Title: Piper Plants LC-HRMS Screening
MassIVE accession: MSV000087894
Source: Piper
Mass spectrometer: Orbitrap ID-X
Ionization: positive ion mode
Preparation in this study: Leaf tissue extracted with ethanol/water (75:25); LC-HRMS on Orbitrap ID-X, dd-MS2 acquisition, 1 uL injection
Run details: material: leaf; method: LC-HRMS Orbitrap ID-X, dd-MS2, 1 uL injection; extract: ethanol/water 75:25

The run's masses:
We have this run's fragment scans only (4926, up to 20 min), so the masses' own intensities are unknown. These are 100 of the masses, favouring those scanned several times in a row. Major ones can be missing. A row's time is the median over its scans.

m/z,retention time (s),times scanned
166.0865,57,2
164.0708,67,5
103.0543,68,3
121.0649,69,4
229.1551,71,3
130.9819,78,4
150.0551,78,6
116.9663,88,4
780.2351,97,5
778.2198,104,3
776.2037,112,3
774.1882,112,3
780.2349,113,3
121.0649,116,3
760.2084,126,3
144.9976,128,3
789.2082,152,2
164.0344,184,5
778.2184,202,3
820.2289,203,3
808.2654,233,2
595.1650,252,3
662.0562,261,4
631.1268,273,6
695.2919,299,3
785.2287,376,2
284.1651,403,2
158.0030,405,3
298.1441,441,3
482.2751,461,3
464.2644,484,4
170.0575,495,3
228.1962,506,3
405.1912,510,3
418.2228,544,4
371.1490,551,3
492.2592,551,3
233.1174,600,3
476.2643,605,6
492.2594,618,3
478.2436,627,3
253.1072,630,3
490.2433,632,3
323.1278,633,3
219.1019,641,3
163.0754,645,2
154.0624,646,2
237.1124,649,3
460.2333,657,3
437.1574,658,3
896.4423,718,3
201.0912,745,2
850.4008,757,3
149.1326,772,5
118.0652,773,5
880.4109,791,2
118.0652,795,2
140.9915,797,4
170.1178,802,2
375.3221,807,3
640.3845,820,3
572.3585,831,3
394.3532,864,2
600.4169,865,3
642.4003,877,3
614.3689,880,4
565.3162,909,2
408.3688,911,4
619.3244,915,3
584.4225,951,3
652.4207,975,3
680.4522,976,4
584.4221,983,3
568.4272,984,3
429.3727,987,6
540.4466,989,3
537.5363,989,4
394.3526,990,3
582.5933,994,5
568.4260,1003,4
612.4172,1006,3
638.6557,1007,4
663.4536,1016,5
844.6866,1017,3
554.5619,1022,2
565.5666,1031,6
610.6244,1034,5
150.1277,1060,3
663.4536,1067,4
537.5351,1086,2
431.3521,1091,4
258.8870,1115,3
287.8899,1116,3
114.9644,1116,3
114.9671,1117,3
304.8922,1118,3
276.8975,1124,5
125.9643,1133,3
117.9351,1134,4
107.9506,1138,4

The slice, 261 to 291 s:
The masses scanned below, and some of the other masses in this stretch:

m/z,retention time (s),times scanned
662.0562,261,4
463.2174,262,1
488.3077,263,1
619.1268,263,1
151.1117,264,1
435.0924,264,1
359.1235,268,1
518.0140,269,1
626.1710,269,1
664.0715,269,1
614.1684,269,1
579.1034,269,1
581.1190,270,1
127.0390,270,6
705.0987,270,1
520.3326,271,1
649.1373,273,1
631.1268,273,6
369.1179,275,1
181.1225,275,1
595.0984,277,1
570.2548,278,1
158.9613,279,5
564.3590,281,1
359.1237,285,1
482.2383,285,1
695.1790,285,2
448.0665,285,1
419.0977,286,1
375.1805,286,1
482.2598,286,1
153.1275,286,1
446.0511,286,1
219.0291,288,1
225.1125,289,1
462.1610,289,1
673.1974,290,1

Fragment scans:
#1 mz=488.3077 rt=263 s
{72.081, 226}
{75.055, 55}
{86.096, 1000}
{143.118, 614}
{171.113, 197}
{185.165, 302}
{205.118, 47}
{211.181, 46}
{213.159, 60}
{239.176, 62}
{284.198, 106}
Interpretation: C22H42N5O7+; most likely C22H41N5O7 as [M+H]+. No structure assigned. Likely class: Carboxylic acids and derivatives.
Assigned peaks: 72.081 C4H10N+; 75.055 C2H7N2O+; 86.096 C5H12N+; 143.118 C7H15N2O+; 171.113 C8H15N2O2+; 185.165 C10H21N2O+; 205.118 C8H17N2O4+; 211.181 C12H23N2O+; 213.159 C11H21N2O2+; 239.176 C13H23N2O2+

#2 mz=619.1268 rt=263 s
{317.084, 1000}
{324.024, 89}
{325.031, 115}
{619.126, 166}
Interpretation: [M+Na]+ of C26H28O16; a weak lead is Quercetin 3-sambubioside, O=c1c(OC2OC(CO)C(O)C(O)C2OC2OCC(O)C(O)C2O)c(-c2ccc(O)c(O)c2)oc2cc(O)cc(O)c12 or something close to it. Likely class: Flavonoids.
Candidates for C26H28O16 [M+Na]+, with the chance of each: Quercetin 3-sambubioside, O=c1c(OC2OC(CO)C(O)C(O)C2OC2OCC(O)C(O)C2O)c(-c2ccc(O)c(O)c2)oc2cc(O)cc(O)c12: 0.29; Quercetin-3-O-vicianoside, O=c1c(OC2OC(COC3OCC(O)C(O)C3O)C(O)C(O)C2O)c(-c2ccc(O)c(O)c2)oc2cc(O)cc(O)c12: 0.05; other: 0.66
Assigned peaks: 317.084 C11H18NaO9+; 325.031 C15H10NaO7+; 619.126 C26H28NaO16+ (precursor)

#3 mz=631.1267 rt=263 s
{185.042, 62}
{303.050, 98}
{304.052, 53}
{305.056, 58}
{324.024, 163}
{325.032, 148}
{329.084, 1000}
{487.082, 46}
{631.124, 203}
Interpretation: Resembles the [M+Na]+ spectrum of RUTIN (CC1OC(OCC2OC(Oc3c(-c4ccc(O)c(O)c4)oc4cc(O)cc(O)c4c3=O)C(O)C(O)C2O)C(O)C(O)C1O, m/z 633.1426); the precursor differs by -H2. 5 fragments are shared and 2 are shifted. Likely C27H28O16, observed as [M+Na]+. The link is tentative.
Assigned peaks: 185.042 C6H10NaO5+; 324.024 C15H9NaO7+•; 325.032 C15H10NaO7+; 329.084 C12H18NaO9+; 631.124 C27H28NaO16+ (precursor)

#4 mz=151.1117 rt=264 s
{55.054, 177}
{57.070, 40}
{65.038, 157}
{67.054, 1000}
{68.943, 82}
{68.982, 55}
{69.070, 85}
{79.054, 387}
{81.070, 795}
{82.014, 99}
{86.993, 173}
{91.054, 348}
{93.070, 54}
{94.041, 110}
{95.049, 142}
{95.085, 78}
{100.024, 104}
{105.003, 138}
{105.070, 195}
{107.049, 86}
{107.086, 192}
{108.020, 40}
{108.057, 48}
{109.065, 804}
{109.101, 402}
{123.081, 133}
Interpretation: Ion formula C10H15O+; adduct and structure open.
Assigned peaks: 55.054 C4H7+ (loss of C6H8O); 57.070 C4H9+ (loss of C6H6O); 65.038 C5H5+ (loss of C5H10O); 67.054 C5H7+ (loss of C5H8O); 69.070 C5H9+ (loss of C5H6O); 79.054 C6H7+ (loss of C4H8O); 81.070 C6H9+ (loss of C4H6O); 91.054 C7H7+ (loss of C3H8O); 93.070 C7H9+ (loss of C3H6O); 94.041 C6H6O+•; 95.049 C6H7O+ (loss of C4H8); 95.085 C7H11+ (loss of C3H4O); 105.070 C8H9+ (loss of C2H6O); 107.049 C7H7O+ (loss of C3H8); 107.086 C8H11+ (loss of C2H4O); 109.065 C7H9O+ (loss of C3H6); 109.101 C8H13+ (loss of C2H2O); 123.081 C8H11O+ (loss of C2H4)

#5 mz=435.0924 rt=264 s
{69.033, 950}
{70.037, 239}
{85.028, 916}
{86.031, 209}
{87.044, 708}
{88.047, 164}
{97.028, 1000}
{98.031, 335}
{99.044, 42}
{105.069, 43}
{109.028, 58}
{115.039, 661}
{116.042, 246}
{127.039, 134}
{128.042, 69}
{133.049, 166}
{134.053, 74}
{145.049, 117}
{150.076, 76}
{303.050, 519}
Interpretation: C20H19O11+; most likely C20H18O11 as [M+H]+. No structure assigned.
Assigned peaks: 69.033 C4H5O+; 85.028 C4H5O2+; 87.044 C4H7O2+; 97.028 C5H5O2+; 99.044 C5H7O2+; 105.069 C8H9+; 109.028 C6H5O2+; 115.039 C5H7O3+; 127.039 C6H7O3+; 133.049 C5H9O4+; 145.049 C6H9O4+; 303.050 C15H11O7+

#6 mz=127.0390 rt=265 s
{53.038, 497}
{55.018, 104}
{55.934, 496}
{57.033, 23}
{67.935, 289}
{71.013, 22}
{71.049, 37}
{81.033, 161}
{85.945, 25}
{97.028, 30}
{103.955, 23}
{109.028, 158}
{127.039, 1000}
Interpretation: Ion formula C6H7O3+; adduct and structure open.
Assigned peaks: 53.038 C4H5+ (loss of C2H2O3); 55.018 C3H3O+ (loss of C3H4O2); 57.033 C3H5O+ (loss of C3H2O2); 71.013 C3H3O2+ (loss of C3H4O); 71.049 C4H7O+ (loss of C2O2); 81.033 C5H5O+ (loss of CH2O2); 97.028 C5H5O2+ (loss of CH2O); 109.028 C6H5O2+ (loss of H2O); 127.039 C6H7O3+ (precursor)

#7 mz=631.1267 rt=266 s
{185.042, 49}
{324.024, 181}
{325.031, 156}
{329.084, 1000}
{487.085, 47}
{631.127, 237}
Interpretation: C27H28NaO16+; most likely C27H28O16 as [M+Na]+. No structure assigned. Likely class: Flavonoids.
Assigned peaks: 185.042 C6H10NaO5+; 324.024 C15H9NaO7+•; 325.031 C15H10NaO7+; 329.084 C12H18NaO9+; 631.127 C27H28NaO16+ (precursor)

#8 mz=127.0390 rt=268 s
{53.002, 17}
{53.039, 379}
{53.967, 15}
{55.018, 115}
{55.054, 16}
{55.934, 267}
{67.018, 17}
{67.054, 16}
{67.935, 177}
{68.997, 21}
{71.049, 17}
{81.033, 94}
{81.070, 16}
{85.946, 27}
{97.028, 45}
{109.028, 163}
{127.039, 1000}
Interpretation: Ion formula C6H7O3+; adduct and structure open.
Assigned peaks: 53.002 C3HO+ (loss of C3H6O2); 53.039 C4H5+ (loss of C2H2O3); 55.018 C3H3O+ (loss of C3H4O2); 55.054 C4H7+ (loss of C2O3); 67.018 C4H3O+ (loss of C2H4O2); 68.997 C3HO2+ (loss of C3H6O); 71.049 C4H7O+ (loss of C2O2); 81.033 C5H5O+ (loss of CH2O2); 97.028 C5H5O2+ (loss of CH2O); 109.028 C6H5O2+ (loss of H2O); 127.039 C6H7O3+ (precursor)

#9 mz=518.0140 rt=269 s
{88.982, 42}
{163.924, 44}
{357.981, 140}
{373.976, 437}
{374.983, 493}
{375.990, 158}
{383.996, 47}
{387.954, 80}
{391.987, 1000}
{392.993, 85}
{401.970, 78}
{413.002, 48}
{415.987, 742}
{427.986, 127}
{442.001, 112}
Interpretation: Likely inorganic or metal-containing ion.

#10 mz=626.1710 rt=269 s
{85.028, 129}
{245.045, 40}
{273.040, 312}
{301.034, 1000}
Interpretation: Appears at about the same time as scan 3, and together they fit one molecule, C27H28O16, as [M+Na]+ there and [M+NH4]+ here. So this ion is probably C27H32NO16+.
Assigned peaks: 85.028 C4H5O2+; 245.045 C13H9O5+; 273.040 C14H9O6+; 301.034 C15H9O7+

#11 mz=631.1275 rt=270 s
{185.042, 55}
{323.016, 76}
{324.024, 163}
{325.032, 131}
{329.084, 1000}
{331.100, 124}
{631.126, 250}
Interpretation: C27H28NaO16+; most likely C27H28O16 as [M+Na]+. No structure assigned. Likely class: Flavonoids.
Assigned peaks: 185.042 C6H10NaO5+; 323.016 C15H8NaO7+; 324.024 C15H9NaO7+•; 325.032 C15H10NaO7+; 329.084 C12H18NaO9+; 331.100 C12H20NaO9+; 631.126 C27H28NaO16+ (precursor)

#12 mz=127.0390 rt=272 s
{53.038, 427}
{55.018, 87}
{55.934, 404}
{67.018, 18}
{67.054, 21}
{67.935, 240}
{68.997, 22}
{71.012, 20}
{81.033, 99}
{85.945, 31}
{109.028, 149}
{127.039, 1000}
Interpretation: Ion formula C6H7O3+; adduct and structure open.
Assigned peaks: 53.038 C4H5+ (loss of C2H2O3); 55.018 C3H3O+ (loss of C3H4O2); 67.018 C4H3O+ (loss of C2H4O2); 68.997 C3HO2+ (loss of C3H6O); 71.012 C3H3O2+ (loss of C3H4O); 81.033 C5H5O+ (loss of CH2O2); 109.028 C6H5O2+ (loss of H2O); 127.039 C6H7O3+ (precursor)

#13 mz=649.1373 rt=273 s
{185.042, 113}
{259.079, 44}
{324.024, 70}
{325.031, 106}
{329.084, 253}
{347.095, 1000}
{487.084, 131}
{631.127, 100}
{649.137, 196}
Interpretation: Likely Quercetin 3-O-sophoroside, O=c1c(OC2OC(CO)C(O)C(O)C2OC2OC(CO)C(O)C(O)C2O)c(-c2ccc(O)c(O)c2)oc2cc(O)cc(O)c12 or a close isomer (C27H30O17, [M+Na]+). Likely class: Flavonoids.
Assigned peaks: 185.042 C6H10NaO5+; 259.079 C9H16NaO7+; 325.031 C15H10NaO7+; 329.084 C12H18NaO9+; 347.095 C12H20NaO10+; 487.084 C21H20NaO12+; 631.127 C27H28NaO16+ (loss of H2O); 649.137 C27H30NaO17+ (precursor)

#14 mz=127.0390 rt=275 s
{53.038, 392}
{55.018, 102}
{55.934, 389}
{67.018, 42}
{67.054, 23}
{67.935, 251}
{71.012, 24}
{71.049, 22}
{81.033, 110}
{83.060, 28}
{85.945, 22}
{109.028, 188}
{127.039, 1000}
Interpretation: Ion formula C6H7O3+; adduct and structure open.
Assigned peaks: 53.038 C4H5+ (loss of C2H2O3); 55.018 C3H3O+ (loss of C3H4O2); 67.018 C4H3O+ (loss of C2H4O2); 71.012 C3H3O2+ (loss of C3H4O); 71.049 C4H7O+ (loss of C2O2); 81.033 C5H5O+ (loss of CH2O2); 109.028 C6H5O2+ (loss of H2O); 127.039 C6H7O3+ (precursor)

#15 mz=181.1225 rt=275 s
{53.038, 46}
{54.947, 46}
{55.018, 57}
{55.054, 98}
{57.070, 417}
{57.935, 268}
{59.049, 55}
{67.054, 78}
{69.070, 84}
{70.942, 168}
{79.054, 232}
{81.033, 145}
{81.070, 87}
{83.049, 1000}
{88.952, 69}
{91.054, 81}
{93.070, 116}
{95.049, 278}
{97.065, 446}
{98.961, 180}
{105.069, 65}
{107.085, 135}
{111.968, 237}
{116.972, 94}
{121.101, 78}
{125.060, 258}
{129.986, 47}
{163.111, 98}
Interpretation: C11H17O2+; most likely C11H16O2 as [M+H]+. No structure assigned.
Assigned peaks: 53.038 C4H5+; 55.018 C3H3O+; 55.054 C4H7+; 57.070 C4H9+; 59.049 C3H7O+; 67.054 C5H7+; 69.070 C5H9+; 79.054 C6H7+; 81.033 C5H5O+; 81.070 C6H9+; 83.049 C5H7O+ (loss of C6H10O); 91.054 C7H7+ (loss of C4H10O2); 93.070 C7H9+ (loss of C4H8O2); 95.049 C6H7O+ (loss of C5H10O); 97.065 C6H9O+ (loss of C5H8O); 105.069 C8H9+ (loss of C3H8O2); 107.085 C8H11+ (loss of C3H6O2); 121.101 C9H13+ (loss of C2H4O2); 125.060 C7H9O2+ (loss of C4H8); 163.111 C11H15O+ (loss of H2O)

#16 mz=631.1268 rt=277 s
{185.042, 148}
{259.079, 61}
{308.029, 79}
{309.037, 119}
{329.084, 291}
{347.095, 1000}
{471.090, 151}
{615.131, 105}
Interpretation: C27H28NaO16+; most likely C27H28O16 as [M+Na]+. No structure assigned.
Assigned peaks: 185.042 C6H10NaO5+; 259.079 C9H16NaO7+; 309.037 C15H10NaO6+; 329.084 C12H18NaO9+; 347.095 C12H20NaO10+; 471.090 C21H20NaO11+

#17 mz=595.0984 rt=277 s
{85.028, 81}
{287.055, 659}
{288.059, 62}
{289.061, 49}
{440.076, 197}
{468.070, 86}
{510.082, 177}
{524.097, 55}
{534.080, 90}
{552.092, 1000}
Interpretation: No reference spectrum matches. No confident formula. Losses from the precursor: HNCO to 552.092. Fragments with one fitting formula: 85.028 C4H5O2+.

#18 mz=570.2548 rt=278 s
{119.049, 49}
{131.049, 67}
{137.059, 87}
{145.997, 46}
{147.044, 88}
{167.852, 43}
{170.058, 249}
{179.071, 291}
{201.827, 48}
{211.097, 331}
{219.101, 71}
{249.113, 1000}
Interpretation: C27H40NO12+; most likely C27H36O12 as [M+NH4]+. No structure assigned.
Assigned peaks: 119.049 C8H7O+; 131.049 C9H7O+; 137.059 C8H9O2+; 147.044 C9H7O2+; 170.058 C8H10O4+•; 179.071 C10H11O3+; 211.097 C11H15O4+; 219.101 C13H15O3+; 249.113 C14H17O4+

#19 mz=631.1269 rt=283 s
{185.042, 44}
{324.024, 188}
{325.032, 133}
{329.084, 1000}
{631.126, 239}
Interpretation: C27H28NaO16+; most likely C27H28O16 as [M+Na]+. No structure assigned. Likely class: Flavonoids.
Assigned peaks: 185.042 C6H10NaO5+; 324.024 C15H9NaO7+•; 325.032 C15H10NaO7+; 329.084 C12H18NaO9+; 631.126 C27H28NaO16+ (precursor)

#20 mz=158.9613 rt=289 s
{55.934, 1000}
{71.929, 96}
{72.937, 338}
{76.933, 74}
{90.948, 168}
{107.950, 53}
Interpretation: Likely salt cluster ion.

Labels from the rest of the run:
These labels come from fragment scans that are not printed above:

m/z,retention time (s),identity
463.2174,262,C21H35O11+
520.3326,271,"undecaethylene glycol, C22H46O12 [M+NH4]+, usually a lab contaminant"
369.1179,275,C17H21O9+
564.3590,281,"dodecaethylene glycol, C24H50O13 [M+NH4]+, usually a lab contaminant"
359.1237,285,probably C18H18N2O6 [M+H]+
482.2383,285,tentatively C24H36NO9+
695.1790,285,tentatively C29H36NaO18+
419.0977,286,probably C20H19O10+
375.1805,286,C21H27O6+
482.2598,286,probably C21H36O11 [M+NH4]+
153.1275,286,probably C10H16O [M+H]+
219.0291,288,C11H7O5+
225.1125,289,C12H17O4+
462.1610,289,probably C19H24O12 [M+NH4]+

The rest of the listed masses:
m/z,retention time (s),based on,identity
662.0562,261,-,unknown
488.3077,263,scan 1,probably C22H41N5O7 [M+H]+
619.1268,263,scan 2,"tentatively Quercetin 3-sambubioside or an isomer, C26H28O16 [M+Na]+"
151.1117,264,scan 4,C10H15O+
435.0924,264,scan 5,probably C20H18O11 [M+H]+
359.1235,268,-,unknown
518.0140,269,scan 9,probably an inorganic or metal-containing ion
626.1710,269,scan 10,probably C27H28O16 [M+NH4]+
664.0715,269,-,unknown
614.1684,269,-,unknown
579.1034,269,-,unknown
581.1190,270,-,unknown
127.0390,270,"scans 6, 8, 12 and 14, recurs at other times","C6H7O3+ (perhaps background, or a peak's tail)"
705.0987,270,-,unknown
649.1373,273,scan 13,"likely Quercetin 3-O-sophoroside or an isomer, C27H30O17 [M+Na]+"
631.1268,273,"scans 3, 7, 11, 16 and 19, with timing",probably [M+Na]+ of the molecule that gives 626.1710 (C27H28O16)
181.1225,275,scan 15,probably C11H16O2 [M+H]+
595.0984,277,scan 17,unknown
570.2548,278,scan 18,probably C27H36O12 [M+NH4]+
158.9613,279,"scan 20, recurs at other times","probably a salt cluster ion (perhaps background, or a peak's tail)"
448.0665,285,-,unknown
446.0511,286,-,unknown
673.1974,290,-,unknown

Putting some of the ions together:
- At 269 s, 2 masses probably come from one molecule, C27H28O16: 626.1710 [M+NH4]+ and 631.1268 [M+Na]+.